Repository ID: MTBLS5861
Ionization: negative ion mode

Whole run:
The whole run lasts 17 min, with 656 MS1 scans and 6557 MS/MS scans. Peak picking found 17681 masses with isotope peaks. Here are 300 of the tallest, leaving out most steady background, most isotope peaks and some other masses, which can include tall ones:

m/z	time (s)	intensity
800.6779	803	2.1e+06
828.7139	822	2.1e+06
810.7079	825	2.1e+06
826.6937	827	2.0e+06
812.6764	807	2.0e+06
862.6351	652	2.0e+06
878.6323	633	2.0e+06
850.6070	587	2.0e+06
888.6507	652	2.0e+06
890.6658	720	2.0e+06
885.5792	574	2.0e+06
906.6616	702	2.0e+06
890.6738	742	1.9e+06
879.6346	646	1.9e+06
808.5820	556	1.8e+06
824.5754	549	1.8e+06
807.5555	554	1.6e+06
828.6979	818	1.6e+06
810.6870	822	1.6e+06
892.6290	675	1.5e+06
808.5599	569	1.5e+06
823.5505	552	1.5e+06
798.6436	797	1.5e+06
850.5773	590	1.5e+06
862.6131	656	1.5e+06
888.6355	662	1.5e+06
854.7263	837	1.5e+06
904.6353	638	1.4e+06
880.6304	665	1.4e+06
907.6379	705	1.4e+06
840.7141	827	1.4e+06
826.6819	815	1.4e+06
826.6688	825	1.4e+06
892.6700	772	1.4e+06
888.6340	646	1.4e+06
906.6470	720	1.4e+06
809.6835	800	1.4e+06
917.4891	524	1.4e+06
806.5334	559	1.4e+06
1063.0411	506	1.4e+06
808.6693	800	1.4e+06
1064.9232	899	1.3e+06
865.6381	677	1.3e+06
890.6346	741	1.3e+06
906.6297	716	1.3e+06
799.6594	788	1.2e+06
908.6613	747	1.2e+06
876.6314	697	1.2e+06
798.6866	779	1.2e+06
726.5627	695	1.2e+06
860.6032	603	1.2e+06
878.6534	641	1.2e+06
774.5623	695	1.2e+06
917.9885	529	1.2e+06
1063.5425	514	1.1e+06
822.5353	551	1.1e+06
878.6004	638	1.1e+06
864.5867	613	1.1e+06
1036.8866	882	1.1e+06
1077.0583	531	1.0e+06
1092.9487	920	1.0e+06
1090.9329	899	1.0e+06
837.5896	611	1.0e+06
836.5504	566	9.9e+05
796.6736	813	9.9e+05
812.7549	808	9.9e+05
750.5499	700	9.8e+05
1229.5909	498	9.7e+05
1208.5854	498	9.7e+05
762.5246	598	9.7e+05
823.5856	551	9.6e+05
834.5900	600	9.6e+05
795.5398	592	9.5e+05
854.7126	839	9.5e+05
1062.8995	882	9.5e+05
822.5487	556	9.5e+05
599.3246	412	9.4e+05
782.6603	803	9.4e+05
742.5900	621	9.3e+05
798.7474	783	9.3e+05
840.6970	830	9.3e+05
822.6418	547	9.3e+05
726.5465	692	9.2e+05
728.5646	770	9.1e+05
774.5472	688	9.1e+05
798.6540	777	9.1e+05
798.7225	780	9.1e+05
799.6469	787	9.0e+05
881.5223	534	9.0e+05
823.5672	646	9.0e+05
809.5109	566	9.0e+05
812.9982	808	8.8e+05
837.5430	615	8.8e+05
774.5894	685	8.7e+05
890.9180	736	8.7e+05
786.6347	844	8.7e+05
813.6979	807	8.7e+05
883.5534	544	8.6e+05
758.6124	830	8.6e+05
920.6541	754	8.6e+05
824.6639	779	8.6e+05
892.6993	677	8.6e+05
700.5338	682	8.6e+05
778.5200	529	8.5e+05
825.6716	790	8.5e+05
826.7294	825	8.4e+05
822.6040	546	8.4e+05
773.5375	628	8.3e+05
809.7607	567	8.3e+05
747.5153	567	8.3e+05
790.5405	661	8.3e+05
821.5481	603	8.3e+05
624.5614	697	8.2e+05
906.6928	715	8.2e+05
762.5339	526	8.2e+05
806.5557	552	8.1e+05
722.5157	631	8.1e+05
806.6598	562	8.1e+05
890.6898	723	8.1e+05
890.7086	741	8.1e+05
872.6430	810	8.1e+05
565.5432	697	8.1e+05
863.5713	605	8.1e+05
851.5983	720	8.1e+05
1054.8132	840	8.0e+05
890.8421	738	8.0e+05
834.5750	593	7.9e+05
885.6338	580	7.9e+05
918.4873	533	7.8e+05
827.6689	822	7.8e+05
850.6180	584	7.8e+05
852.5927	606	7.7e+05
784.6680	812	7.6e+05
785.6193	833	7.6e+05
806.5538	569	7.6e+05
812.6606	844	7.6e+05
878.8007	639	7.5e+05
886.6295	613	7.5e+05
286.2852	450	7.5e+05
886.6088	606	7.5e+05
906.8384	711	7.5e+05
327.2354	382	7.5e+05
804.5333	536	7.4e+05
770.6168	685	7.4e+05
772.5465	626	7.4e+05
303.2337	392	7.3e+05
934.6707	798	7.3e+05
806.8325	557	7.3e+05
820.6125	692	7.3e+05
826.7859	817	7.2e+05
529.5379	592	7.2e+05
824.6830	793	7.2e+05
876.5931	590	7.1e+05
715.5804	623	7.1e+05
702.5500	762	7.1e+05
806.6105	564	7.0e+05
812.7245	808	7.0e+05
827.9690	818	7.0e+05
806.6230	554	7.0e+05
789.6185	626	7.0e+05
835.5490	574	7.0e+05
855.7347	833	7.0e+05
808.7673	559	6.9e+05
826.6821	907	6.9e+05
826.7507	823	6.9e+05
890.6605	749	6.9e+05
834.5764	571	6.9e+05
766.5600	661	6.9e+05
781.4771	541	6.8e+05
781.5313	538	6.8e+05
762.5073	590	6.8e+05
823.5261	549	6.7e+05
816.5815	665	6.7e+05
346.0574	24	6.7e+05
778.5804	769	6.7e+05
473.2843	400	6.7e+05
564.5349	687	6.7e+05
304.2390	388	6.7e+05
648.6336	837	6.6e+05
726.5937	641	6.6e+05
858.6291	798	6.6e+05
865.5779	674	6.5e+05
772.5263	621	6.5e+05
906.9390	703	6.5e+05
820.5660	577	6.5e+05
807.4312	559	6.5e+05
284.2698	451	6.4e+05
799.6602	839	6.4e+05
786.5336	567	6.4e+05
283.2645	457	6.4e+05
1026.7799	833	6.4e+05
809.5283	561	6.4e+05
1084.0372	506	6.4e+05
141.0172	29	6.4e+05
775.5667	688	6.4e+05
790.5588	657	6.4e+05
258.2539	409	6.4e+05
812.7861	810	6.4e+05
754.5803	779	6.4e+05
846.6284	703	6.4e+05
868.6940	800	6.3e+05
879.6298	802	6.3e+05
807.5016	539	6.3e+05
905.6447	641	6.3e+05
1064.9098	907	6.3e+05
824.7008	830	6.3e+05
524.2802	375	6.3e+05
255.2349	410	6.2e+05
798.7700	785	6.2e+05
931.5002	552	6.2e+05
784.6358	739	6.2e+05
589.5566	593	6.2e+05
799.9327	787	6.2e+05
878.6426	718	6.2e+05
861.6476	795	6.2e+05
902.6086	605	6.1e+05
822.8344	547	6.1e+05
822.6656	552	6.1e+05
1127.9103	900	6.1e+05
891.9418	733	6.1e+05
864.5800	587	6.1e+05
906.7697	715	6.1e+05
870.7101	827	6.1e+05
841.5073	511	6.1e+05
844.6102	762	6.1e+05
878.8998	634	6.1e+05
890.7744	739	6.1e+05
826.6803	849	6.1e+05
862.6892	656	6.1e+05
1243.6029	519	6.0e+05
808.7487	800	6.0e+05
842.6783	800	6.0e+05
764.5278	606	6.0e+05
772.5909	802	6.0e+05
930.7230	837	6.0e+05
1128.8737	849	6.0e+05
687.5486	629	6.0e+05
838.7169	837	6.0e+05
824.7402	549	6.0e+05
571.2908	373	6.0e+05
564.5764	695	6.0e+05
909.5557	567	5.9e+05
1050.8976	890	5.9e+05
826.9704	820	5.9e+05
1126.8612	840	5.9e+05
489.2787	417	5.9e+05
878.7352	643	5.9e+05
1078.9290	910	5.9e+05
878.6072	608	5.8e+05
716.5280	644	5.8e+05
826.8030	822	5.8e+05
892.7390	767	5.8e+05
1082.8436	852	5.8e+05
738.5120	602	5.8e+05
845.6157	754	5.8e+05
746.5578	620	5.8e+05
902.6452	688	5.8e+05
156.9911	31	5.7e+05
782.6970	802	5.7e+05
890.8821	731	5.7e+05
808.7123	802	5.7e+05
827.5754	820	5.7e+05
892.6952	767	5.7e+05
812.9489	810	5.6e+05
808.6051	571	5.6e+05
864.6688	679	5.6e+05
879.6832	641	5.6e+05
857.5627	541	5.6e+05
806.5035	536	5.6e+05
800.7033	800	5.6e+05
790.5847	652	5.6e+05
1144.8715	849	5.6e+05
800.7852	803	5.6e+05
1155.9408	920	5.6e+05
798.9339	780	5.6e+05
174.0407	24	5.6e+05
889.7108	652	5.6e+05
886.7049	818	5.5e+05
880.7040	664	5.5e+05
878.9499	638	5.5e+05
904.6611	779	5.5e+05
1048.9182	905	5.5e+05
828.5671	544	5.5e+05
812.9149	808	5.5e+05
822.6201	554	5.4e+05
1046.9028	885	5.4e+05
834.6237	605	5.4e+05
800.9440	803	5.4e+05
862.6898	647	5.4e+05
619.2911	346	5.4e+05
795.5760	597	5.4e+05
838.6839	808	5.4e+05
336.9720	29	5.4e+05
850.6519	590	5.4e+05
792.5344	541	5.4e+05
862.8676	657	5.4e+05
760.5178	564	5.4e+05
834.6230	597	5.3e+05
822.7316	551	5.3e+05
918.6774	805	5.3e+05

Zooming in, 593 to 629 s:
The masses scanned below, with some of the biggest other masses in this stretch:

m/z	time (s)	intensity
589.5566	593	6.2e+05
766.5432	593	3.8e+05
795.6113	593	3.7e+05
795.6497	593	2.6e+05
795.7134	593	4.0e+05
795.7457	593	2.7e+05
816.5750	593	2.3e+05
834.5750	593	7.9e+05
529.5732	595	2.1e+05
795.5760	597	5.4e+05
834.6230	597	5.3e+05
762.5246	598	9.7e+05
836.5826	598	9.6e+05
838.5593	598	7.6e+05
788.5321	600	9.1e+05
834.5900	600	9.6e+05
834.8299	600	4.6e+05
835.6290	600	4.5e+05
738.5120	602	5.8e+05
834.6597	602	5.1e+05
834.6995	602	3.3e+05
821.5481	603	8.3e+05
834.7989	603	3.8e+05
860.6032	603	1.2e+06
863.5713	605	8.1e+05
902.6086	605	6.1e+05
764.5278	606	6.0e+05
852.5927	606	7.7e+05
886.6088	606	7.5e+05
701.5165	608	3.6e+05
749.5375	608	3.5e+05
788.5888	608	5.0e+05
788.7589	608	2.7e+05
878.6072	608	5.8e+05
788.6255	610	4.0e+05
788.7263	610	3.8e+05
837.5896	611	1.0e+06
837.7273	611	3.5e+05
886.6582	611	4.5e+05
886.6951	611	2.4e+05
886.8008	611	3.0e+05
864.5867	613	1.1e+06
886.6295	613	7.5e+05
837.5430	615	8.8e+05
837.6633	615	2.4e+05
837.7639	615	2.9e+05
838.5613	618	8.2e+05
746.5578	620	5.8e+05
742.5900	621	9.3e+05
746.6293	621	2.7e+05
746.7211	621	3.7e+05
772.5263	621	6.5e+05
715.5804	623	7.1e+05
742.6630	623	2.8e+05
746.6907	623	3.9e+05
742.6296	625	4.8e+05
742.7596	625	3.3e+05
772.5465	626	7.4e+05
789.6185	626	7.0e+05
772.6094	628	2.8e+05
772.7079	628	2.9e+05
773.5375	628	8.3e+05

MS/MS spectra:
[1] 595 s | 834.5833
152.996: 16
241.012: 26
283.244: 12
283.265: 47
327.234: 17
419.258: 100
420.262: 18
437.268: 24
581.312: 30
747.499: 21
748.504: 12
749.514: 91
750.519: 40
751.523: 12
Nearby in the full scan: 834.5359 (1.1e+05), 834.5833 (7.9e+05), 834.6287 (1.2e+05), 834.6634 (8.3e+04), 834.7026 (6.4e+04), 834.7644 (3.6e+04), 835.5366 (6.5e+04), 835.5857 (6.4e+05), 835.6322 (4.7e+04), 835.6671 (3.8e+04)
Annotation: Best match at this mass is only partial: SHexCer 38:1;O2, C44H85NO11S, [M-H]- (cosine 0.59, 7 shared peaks).

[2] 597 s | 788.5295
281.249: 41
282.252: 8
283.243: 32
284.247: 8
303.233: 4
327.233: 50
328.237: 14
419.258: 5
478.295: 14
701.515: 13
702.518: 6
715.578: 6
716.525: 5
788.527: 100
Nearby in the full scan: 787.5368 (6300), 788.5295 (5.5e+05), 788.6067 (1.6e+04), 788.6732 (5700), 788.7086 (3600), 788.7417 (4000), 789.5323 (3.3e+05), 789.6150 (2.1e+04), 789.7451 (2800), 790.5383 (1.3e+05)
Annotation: phosphatidylethanolamine; PE 18:1_22:6; C45H76NO8P; [M-H]-.
Annotated peaks: 281.249 = C18H33O2-; 283.243 = C21H31-; 303.233 = C20H31O2-; 788.527 = C45H75NO8P- (precursor)

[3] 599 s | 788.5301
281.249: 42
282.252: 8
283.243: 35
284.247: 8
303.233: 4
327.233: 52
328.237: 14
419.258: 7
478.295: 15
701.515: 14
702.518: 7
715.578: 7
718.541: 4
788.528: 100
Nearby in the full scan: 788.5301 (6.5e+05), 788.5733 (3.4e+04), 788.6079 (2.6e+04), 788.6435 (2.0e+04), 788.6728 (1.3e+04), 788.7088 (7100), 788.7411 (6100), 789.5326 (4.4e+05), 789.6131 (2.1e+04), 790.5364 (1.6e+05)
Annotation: phosphatidylethanolamine; PE 18:1_22:6; C45H76NO8P; [M-H]-.
Annotated peaks: 281.249 = C18H33O2-; 283.243 = C21H31-; 303.233 = C20H31O2-; 702.518 = C42H73NO5P-; 788.528 = C45H75NO8P- (precursor)

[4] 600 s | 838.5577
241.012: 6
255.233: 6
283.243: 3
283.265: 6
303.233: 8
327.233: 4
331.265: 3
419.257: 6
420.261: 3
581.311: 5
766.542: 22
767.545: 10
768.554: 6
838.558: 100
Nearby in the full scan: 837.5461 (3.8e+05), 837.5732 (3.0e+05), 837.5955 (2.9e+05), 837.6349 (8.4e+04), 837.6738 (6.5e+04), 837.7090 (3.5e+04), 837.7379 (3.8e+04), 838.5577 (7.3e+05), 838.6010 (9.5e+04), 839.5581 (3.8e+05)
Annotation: Ion formula probably C46H81NO10P-. A better scan would help confirm this.
Annotated peaks: 255.233 = C16H31O2-; 283.243 = C21H31-; 283.265 = C18H35O2-; 303.233 = C20H31O2-; 331.265 = C22H35O2-; 768.554 = C43H79NO8P-; 838.558 = C46H81NO10P- (precursor)

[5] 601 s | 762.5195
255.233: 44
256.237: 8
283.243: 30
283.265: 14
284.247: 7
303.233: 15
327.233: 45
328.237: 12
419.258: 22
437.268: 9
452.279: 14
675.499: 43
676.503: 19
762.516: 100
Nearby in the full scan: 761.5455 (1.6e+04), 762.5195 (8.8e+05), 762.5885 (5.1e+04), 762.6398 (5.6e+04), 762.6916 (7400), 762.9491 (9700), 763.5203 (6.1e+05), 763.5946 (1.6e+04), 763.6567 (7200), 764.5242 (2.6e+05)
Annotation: Probably PE 38:6, C43H74NO8P, as [M-H]-. A better scan would help confirm this.
Annotated peaks: 255.233 = C16H31O2-; 283.243 = C21H31-; 283.265 = C18H35O2-; 303.233 = C20H31O2-; 762.516 = C43H73NO8P- (precursor)

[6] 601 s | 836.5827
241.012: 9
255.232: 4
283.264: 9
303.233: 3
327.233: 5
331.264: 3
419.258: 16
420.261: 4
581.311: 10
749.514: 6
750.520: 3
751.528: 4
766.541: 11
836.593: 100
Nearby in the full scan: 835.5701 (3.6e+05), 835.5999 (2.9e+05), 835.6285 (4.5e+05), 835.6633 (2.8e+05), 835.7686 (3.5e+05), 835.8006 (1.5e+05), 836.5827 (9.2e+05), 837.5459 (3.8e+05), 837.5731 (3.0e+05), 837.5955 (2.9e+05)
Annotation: C47H83NO9P-; most likely C47H84NO9P as [M-H]-. No structure assigned. A better scan would help confirm this. The spectrum may be mixed.
Annotated peaks: 241.012 = C6H10O8P-; 255.232 = C16H31O2-; 283.264 = C18H35O2-; 303.233 = C20H31O2-; 331.264 = C22H35O2-; 749.514 = C43H74O8P-; 750.520 = C46H73NO5P-; 751.528 = C43H76O8P-; 766.541 = C43H77NO8P-
Chance of each structure for C47H84NO9P [M-H]-: CCCCCCCCC=CCC=CCC=CCC=CCCC(=O)OC(COC(=O)CCCCCCCCCCCCCCCCC)COP(=O)(O)OCC(N)C(C)=O: 11%; none of these: 89%

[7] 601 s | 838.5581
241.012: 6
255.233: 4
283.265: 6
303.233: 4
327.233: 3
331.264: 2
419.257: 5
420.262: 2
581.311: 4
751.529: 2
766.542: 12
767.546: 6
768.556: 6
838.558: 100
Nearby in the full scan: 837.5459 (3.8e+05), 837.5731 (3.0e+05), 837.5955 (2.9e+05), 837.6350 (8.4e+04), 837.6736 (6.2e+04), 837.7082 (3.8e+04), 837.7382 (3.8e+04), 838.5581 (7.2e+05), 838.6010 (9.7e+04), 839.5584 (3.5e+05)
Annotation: Ion formula probably C46H81NO10P-. Likely class: Glycerophospholipids. A better scan would help confirm this.
Annotated peaks: 241.012 = C6H10O8P-; 255.233 = C16H31O2-; 283.265 = C18H35O2-; 303.233 = C20H31O2-; 331.264 = C22H35O2-; 751.529 = C43H76O8P-; 768.556 = C43H79NO8P-; 838.558 = C46H81NO10P- (precursor)

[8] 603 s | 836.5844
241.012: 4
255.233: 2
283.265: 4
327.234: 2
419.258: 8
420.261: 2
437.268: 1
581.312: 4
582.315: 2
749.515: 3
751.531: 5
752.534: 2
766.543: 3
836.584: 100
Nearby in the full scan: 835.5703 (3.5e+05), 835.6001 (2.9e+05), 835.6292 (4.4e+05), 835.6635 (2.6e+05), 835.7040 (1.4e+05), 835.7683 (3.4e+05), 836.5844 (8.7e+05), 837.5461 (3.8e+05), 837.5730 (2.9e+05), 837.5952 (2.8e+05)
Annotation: C47H83NO9P-; most likely C47H84NO9P as [M-H]-. No structure assigned. The spectrum may be mixed.
Annotated peaks: 241.012 = C6H10O8P-; 255.233 = C16H31O2-; 283.265 = C18H35O2-; 749.515 = C43H74O8P-; 751.531 = C43H76O8P-; 766.543 = C43H77NO8P-; 836.584 = C47H83NO9P- (precursor)
Chance of each structure for C47H84NO9P [M-H]-: CCCCCCCCC=CCC=CCC=CCC=CCCC(=O)OC(COC(=O)CCCCCCCCCCCCCCCCC)COP(=O)(O)OCC(N)C(C)=O: 18%; none of these: 82%

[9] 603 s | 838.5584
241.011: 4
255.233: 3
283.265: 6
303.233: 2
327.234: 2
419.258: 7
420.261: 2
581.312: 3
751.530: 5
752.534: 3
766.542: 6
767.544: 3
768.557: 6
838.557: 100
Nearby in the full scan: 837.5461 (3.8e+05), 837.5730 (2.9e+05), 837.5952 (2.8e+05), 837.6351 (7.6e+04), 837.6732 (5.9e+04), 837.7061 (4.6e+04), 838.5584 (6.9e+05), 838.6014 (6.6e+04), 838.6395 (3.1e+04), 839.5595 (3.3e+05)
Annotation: C46H81NO10P-; most likely C46H82NO10P as [M-H]-. No structure assigned. Likely class: Glycerophospholipids. A better scan would help confirm this.
Annotated peaks: 241.011 = C6H10O8P-; 255.233 = C16H31O2-; 283.265 = C18H35O2-; 303.233 = C20H31O2-; 838.557 = C46H81NO10P- (precursor)

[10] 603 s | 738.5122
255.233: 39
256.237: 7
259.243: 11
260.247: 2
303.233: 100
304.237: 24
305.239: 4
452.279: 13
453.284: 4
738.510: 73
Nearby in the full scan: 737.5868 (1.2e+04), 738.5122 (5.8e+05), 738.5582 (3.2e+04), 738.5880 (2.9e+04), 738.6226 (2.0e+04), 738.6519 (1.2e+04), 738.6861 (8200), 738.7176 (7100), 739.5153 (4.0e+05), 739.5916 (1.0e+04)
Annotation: phosphatidylethanolamine; PE 16:0_20:4; C41H74NO8P; [M-H]-.
Annotated peaks: 255.233 = C16H31O2-; 259.243 = C19H31-; 303.233 = C20H31O2-; 452.279 = C21H43NO7P-; 738.510 = C41H73NO8P- (precursor)

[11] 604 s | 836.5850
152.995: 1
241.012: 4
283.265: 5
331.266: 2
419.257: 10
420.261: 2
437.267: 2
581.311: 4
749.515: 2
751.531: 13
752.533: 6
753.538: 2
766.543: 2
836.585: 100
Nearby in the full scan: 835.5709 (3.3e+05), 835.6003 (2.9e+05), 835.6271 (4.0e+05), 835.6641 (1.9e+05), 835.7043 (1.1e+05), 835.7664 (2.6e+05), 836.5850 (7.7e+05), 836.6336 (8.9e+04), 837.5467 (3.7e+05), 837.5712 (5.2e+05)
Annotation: C47H83NO9P-; most likely C47H84NO9P as [M-H]-. No structure assigned. The spectrum may be mixed.
Annotated peaks: 152.995 = C3H6O5P-; 241.012 = C6H10O8P-; 283.265 = C18H35O2-; 331.266 = C22H35O2-; 749.515 = C43H74O8P-; 751.531 = C43H76O8P-; 766.543 = C43H77NO8P-; 836.585 = C47H83NO9P- (precursor)
Chance of each structure for C47H84NO9P [M-H]-: CCCCCCCCC=CCC=CCC=CCC=CCCC(=O)OC(COC(=O)CCCCCCCCCCCCCCCCC)COP(=O)(O)OCC(N)C(C)=O: 18%; none of these: 82%

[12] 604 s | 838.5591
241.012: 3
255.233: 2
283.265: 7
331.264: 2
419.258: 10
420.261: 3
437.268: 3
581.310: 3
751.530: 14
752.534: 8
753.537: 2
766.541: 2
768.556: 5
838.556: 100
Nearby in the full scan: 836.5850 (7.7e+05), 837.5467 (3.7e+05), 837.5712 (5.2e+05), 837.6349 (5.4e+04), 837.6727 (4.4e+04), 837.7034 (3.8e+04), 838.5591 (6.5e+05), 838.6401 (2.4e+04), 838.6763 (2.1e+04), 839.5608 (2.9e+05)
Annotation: C46H81NO10P-; most likely C46H82NO10P as [M-H]-. No structure assigned. Likely class: Glycerophospholipids.
Annotated peaks: 255.233 = C16H31O2-; 283.265 = C18H35O2-; 331.264 = C22H35O2-; 768.556 = C43H79NO8P-; 838.556 = C46H81NO10P- (precursor)

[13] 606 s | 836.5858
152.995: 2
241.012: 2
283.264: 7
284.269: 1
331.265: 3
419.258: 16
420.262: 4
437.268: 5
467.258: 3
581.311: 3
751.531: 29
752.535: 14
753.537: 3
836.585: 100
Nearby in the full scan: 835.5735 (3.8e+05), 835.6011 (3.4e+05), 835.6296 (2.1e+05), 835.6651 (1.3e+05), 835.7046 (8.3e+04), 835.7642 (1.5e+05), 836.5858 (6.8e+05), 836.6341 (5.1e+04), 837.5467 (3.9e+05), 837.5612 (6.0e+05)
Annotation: C47H83NO9P-; most likely C47H84NO9P as [M-H]-. No structure assigned.
Annotated peaks: 152.995 = C3H6O5P-; 241.012 = C6H10O8P-; 283.264 = C18H35O2-; 331.265 = C22H35O2-; 467.258 = C25H40O6P-; 751.531 = C43H76O8P-; 836.585 = C47H83NO9P- (precursor)
Chance of each structure for C47H84NO9P [M-H]-: CCCCCCCCC=CCC=CCC=CCC=CCCC(=O)OC(COC(=O)CCCCCCCCCCCCCCCCC)COP(=O)(O)OCC(N)C(C)=O: 18%; none of these: 82%

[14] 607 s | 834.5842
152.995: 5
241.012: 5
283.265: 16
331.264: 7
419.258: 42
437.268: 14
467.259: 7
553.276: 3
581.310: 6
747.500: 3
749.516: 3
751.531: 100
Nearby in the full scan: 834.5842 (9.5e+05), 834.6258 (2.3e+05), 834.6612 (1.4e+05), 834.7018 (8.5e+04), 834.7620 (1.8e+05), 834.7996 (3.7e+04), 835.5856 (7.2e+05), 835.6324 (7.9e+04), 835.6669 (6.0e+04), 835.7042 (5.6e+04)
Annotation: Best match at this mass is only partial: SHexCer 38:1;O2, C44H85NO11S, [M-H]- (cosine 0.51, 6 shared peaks).

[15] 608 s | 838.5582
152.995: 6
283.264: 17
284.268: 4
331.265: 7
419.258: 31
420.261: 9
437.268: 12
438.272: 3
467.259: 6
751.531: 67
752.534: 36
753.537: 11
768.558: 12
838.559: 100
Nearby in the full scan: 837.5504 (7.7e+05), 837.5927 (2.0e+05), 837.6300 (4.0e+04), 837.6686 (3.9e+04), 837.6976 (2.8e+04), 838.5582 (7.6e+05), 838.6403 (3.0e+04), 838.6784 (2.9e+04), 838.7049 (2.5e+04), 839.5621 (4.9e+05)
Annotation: C46H81NO10P-; most likely C46H82NO10P as [M-H]-. No structure assigned.
Annotated peaks: 152.995 = C3H6O5P-; 283.264 = C18H35O2-; 331.265 = C22H35O2-; 467.259 = C25H40O6P-; 838.559 = C46H81NO10P- (precursor)

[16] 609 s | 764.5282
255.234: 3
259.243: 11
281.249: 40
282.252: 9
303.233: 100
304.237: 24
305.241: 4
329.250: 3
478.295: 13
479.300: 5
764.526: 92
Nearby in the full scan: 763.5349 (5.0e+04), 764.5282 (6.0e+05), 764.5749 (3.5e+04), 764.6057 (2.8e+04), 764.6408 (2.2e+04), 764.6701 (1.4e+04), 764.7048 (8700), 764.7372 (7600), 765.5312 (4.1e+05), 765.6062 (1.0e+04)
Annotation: phosphatidylethanolamine; PE 18:1_20:4; C43H76NO8P; [M-H]-.
Annotated peaks: 259.243 = C19H31-; 281.249 = C18H33O2-; 303.233 = C20H31O2-; 478.295 = C23H45NO7P-; 764.526 = C43H75NO8P- (precursor)

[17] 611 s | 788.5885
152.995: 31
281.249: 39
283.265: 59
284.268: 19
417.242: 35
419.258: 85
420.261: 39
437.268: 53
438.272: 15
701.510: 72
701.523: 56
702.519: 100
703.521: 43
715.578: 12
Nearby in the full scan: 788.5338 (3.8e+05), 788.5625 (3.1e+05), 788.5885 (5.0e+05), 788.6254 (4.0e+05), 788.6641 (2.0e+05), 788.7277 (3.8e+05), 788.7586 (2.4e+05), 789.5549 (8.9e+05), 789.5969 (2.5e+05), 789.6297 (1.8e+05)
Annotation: Ion formula probably C43H83NO9P-. The spectrum may be mixed.
Annotated peaks: 152.995 = C3H6O5P-; 281.249 = C18H33O2-; 283.265 = C18H35O2-; 437.268 = C21H42O7P-; 701.510 = C39H74O8P-; 702.519 = C42H73NO5P-

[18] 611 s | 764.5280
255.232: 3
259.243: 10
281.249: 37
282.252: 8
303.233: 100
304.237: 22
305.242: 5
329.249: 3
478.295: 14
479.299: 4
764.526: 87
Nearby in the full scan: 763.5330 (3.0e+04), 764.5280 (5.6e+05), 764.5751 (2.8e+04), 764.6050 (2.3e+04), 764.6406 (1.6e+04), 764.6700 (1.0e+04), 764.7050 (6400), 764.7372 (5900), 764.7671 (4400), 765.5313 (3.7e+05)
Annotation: Level 3: PE 18:1_20:4 | C43H76NO8P | [M-H]-.
Annotated peaks: 259.243 = C19H31-; 281.249 = C18H33O2-; 303.233 = C20H31O2-; 478.295 = C23H45NO7P-; 764.526 = C43H75NO8P- (precursor)

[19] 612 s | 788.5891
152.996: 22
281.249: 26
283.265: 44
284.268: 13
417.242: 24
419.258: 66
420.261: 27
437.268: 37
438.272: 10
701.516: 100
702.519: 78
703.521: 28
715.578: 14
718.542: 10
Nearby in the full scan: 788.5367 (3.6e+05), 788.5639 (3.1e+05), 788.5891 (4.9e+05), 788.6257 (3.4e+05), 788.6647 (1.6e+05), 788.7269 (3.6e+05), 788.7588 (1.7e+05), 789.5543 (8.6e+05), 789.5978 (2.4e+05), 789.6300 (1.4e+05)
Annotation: Ion formula probably C43H83NO9P-. The spectrum may be mixed.
Annotated peaks: 152.996 = C3H6O5P-; 281.249 = C18H33O2-; 283.265 = C18H35O2-; 437.268 = C21H42O7P-; 701.516 = C39H74O8P-; 702.519 = C42H73NO5P-; 718.542 = C39H77NO8P-

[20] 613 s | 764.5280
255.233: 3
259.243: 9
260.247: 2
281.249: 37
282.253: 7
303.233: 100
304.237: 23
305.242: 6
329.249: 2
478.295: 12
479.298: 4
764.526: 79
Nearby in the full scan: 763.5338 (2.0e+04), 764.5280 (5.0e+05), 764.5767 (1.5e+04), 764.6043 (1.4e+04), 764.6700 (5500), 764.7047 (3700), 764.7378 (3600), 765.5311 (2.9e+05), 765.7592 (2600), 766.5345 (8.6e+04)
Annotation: Lipid: PE 18:1_20:4 (C43H76NO8P, [M-H]-).
Annotated peaks: 259.243 = C19H31-; 281.249 = C18H33O2-; 303.233 = C20H31O2-; 478.295 = C23H45NO7P-; 764.526 = C43H75NO8P- (precursor)

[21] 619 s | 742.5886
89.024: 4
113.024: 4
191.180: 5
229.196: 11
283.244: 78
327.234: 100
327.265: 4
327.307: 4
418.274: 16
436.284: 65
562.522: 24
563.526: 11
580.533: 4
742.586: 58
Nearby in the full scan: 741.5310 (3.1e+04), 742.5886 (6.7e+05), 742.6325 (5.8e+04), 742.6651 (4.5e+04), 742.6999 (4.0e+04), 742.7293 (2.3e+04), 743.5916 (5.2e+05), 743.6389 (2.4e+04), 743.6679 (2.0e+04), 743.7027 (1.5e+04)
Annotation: C42H80NO9-; most likely C42H81NO9 as [M-H]-. No structure assigned.
Annotated peaks: 191.180 = C14H23-; 229.196 = C17H25-; 283.244 = C21H31-; 327.234 = C22H31O2-; 562.522 = C36H68NO3-; 742.586 = C42H80NO9- (precursor)

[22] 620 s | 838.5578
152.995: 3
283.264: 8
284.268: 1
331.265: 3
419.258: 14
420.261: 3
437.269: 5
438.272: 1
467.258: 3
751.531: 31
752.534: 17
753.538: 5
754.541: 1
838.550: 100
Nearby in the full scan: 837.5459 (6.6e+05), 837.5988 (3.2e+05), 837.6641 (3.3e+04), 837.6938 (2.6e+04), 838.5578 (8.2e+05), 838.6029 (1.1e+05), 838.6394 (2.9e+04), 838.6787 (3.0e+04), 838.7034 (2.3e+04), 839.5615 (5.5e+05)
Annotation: Level 3: C46H82NO10P | [M-H]- | PS 18:0_22:4 or isomer.
Annotated peaks: 152.995 = C3H6O5P-; 283.264 = C18H35O2-; 331.265 = C22H35O2-; 467.258 = C25H40O6P-

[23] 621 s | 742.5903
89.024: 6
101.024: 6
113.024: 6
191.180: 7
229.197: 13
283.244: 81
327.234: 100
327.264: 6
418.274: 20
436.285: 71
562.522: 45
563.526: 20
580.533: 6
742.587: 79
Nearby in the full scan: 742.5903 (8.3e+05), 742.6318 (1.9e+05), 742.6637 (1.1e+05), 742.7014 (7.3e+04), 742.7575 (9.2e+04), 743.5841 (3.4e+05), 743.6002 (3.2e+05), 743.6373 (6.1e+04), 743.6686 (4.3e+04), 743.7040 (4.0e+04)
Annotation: C42H80NO9-; most likely C42H81NO9 as [M-H]-. No structure assigned.
Annotated peaks: 89.024 = C3H5O3-; 101.024 = C4H5O3-; 113.024 = C5H5O3-; 191.180 = C14H23-; 229.197 = C17H25-; 283.244 = C21H31-; 327.234 = C22H31O2-; 562.522 = C36H68NO3-; 580.533 = C36H70NO4-; 742.587 = C42H80NO9- (precursor)

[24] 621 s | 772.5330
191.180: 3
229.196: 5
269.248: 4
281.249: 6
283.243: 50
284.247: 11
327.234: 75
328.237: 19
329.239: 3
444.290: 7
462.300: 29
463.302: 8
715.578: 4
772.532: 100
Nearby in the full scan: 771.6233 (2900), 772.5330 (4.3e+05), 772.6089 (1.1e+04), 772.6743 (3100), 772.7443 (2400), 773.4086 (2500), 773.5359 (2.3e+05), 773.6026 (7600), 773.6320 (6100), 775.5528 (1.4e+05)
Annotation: A weak lead: PE O-40:8, C45H76NO7P, [M-H]-.
Annotated peaks: 229.196 = C17H25-; 269.248 = C17H33O2-; 281.249 = C18H33O2-; 283.243 = C21H31-; 444.290 = C23H43NO5P-; 772.532 = C45H75NO7P- (precursor)

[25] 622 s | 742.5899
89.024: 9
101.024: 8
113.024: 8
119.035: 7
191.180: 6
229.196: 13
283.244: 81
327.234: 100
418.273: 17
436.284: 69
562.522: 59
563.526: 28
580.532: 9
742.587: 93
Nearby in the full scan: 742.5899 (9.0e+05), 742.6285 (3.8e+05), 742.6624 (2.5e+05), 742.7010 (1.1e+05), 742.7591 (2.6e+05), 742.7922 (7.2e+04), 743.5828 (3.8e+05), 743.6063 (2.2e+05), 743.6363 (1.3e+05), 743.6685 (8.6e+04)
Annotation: C42H80NO9-; most likely C42H81NO9 as [M-H]-. No structure assigned. The spectrum may be mixed.
Annotated peaks: 89.024 = C3H5O3-; 101.024 = C4H5O3-; 113.024 = C5H5O3-; 119.035 = C4H7O4-; 191.180 = C14H23-; 229.196 = C17H25-; 283.244 = C21H31-; 327.234 = C22H31O2-; 562.522 = C36H68NO3-; 580.532 = C36H70NO4-; 742.587 = C42H80NO9- (precursor)

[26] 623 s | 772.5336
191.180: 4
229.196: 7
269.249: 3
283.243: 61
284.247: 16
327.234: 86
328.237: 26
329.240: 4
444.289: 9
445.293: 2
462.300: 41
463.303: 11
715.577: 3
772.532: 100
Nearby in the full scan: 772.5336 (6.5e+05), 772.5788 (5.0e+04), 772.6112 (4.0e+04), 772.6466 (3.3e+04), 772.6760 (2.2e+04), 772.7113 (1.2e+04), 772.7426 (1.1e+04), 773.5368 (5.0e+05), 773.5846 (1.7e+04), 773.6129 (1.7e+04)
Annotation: A weak lead: PE O-40:8, C45H76NO7P, [M-H]-.
Annotated peaks: 191.180 = C14H23-; 229.196 = C17H25-; 283.243 = C21H31-; 444.289 = C23H43NO5P-; 772.532 = C45H75NO7P- (precursor)

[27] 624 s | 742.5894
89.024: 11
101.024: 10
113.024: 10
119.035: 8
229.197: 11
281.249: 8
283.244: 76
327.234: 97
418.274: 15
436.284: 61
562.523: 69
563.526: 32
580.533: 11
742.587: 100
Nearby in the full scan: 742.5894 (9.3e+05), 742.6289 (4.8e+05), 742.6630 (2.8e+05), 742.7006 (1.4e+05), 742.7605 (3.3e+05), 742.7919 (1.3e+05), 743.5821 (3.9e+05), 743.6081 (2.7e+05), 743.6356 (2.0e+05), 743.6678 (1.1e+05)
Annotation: C42H80NO9-; most likely C42H81NO9 as [M-H]-. No structure assigned. The spectrum may be mixed.
Annotated peaks: 89.024 = C3H5O3-; 101.024 = C4H5O3-; 113.024 = C5H5O3-; 119.035 = C4H7O4-; 229.197 = C17H25-; 281.249 = C18H33O2-; 283.244 = C21H31-; 327.234 = C22H31O2-; 562.523 = C36H68NO3-; 580.533 = C36H70NO4-; 742.587 = C42H80NO9- (precursor)

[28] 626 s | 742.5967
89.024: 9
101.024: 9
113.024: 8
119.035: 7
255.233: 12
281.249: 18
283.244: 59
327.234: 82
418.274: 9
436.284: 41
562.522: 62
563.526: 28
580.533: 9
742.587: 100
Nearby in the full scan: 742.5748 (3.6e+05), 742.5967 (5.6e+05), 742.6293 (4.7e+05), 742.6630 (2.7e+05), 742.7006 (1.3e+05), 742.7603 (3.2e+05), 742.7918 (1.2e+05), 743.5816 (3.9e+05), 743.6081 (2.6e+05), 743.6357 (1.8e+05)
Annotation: C42H80NO9-; most likely C42H81NO9 as [M-H]-. No structure assigned. The spectrum may be mixed.
Annotated peaks: 89.024 = C3H5O3-; 101.024 = C4H5O3-; 113.024 = C5H5O3-; 119.035 = C4H7O4-; 255.233 = C16H31O2-; 281.249 = C18H33O2-; 283.244 = C21H31-; 327.234 = C22H31O2-; 562.522 = C36H68NO3-; 580.533 = C36H70NO4-; 742.587 = C42H80NO9- (precursor)

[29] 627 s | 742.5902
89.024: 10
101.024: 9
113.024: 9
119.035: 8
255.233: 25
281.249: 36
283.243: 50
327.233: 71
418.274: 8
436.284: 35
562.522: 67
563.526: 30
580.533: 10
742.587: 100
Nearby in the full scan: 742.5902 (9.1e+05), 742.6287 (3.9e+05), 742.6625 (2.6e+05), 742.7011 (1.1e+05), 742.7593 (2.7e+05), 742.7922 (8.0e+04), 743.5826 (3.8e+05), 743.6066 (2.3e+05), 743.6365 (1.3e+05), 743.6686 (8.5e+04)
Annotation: C42H80NO9-; most likely C42H81NO9 as [M-H]-. No structure assigned. The spectrum may be mixed.
Annotated peaks: 89.024 = C3H5O3-; 101.024 = C4H5O3-; 113.024 = C5H5O3-; 119.035 = C4H7O4-; 255.233 = C16H31O2-; 281.249 = C18H33O2-; 283.243 = C21H31-; 327.233 = C22H31O2-; 562.522 = C36H68NO3-; 580.533 = C36H70NO4-; 742.587 = C42H80NO9- (precursor)

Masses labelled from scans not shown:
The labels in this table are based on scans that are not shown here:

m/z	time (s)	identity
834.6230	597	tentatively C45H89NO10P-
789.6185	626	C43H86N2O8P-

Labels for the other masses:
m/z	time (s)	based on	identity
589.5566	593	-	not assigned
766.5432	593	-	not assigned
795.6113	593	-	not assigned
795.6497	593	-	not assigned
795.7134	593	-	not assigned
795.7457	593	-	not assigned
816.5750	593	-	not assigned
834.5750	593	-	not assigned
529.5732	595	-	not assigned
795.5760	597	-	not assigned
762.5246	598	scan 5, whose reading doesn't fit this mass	not assigned
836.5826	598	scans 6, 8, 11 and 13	probably C47H84NO9P [M-H]- (the spectrum may be mixed)
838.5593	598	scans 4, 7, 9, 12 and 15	probably C46H82NO10P [M-H]-
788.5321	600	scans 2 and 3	PE 18:1_22:6, C45H76NO8P [M-H]-
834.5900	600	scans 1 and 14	not assigned
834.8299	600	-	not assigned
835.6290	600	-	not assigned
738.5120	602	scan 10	PE 16:0_20:4, C41H74NO8P [M-H]-
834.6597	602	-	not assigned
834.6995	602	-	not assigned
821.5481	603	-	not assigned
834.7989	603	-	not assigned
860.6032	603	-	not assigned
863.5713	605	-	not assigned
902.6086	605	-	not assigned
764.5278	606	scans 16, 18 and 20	PE 18:1_20:4, C43H76NO8P [M-H]-
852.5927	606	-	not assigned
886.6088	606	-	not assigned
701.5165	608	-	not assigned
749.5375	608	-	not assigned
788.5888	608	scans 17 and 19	tentatively C43H83NO9P- (the spectrum may be mixed)
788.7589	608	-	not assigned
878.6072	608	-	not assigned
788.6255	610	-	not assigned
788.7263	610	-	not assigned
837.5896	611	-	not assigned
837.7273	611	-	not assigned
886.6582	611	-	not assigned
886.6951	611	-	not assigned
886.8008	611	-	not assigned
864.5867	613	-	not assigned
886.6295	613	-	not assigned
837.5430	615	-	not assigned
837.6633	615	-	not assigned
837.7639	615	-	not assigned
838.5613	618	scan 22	tentatively PS 18:0_22:4 or an isomer, C46H82NO10P [M-H]-
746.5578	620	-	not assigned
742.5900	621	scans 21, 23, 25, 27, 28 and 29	probably C42H81NO9 [M-H]-
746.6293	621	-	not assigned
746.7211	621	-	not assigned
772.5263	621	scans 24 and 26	tentatively PE O-40:8, C45H76NO7P [M-H]-
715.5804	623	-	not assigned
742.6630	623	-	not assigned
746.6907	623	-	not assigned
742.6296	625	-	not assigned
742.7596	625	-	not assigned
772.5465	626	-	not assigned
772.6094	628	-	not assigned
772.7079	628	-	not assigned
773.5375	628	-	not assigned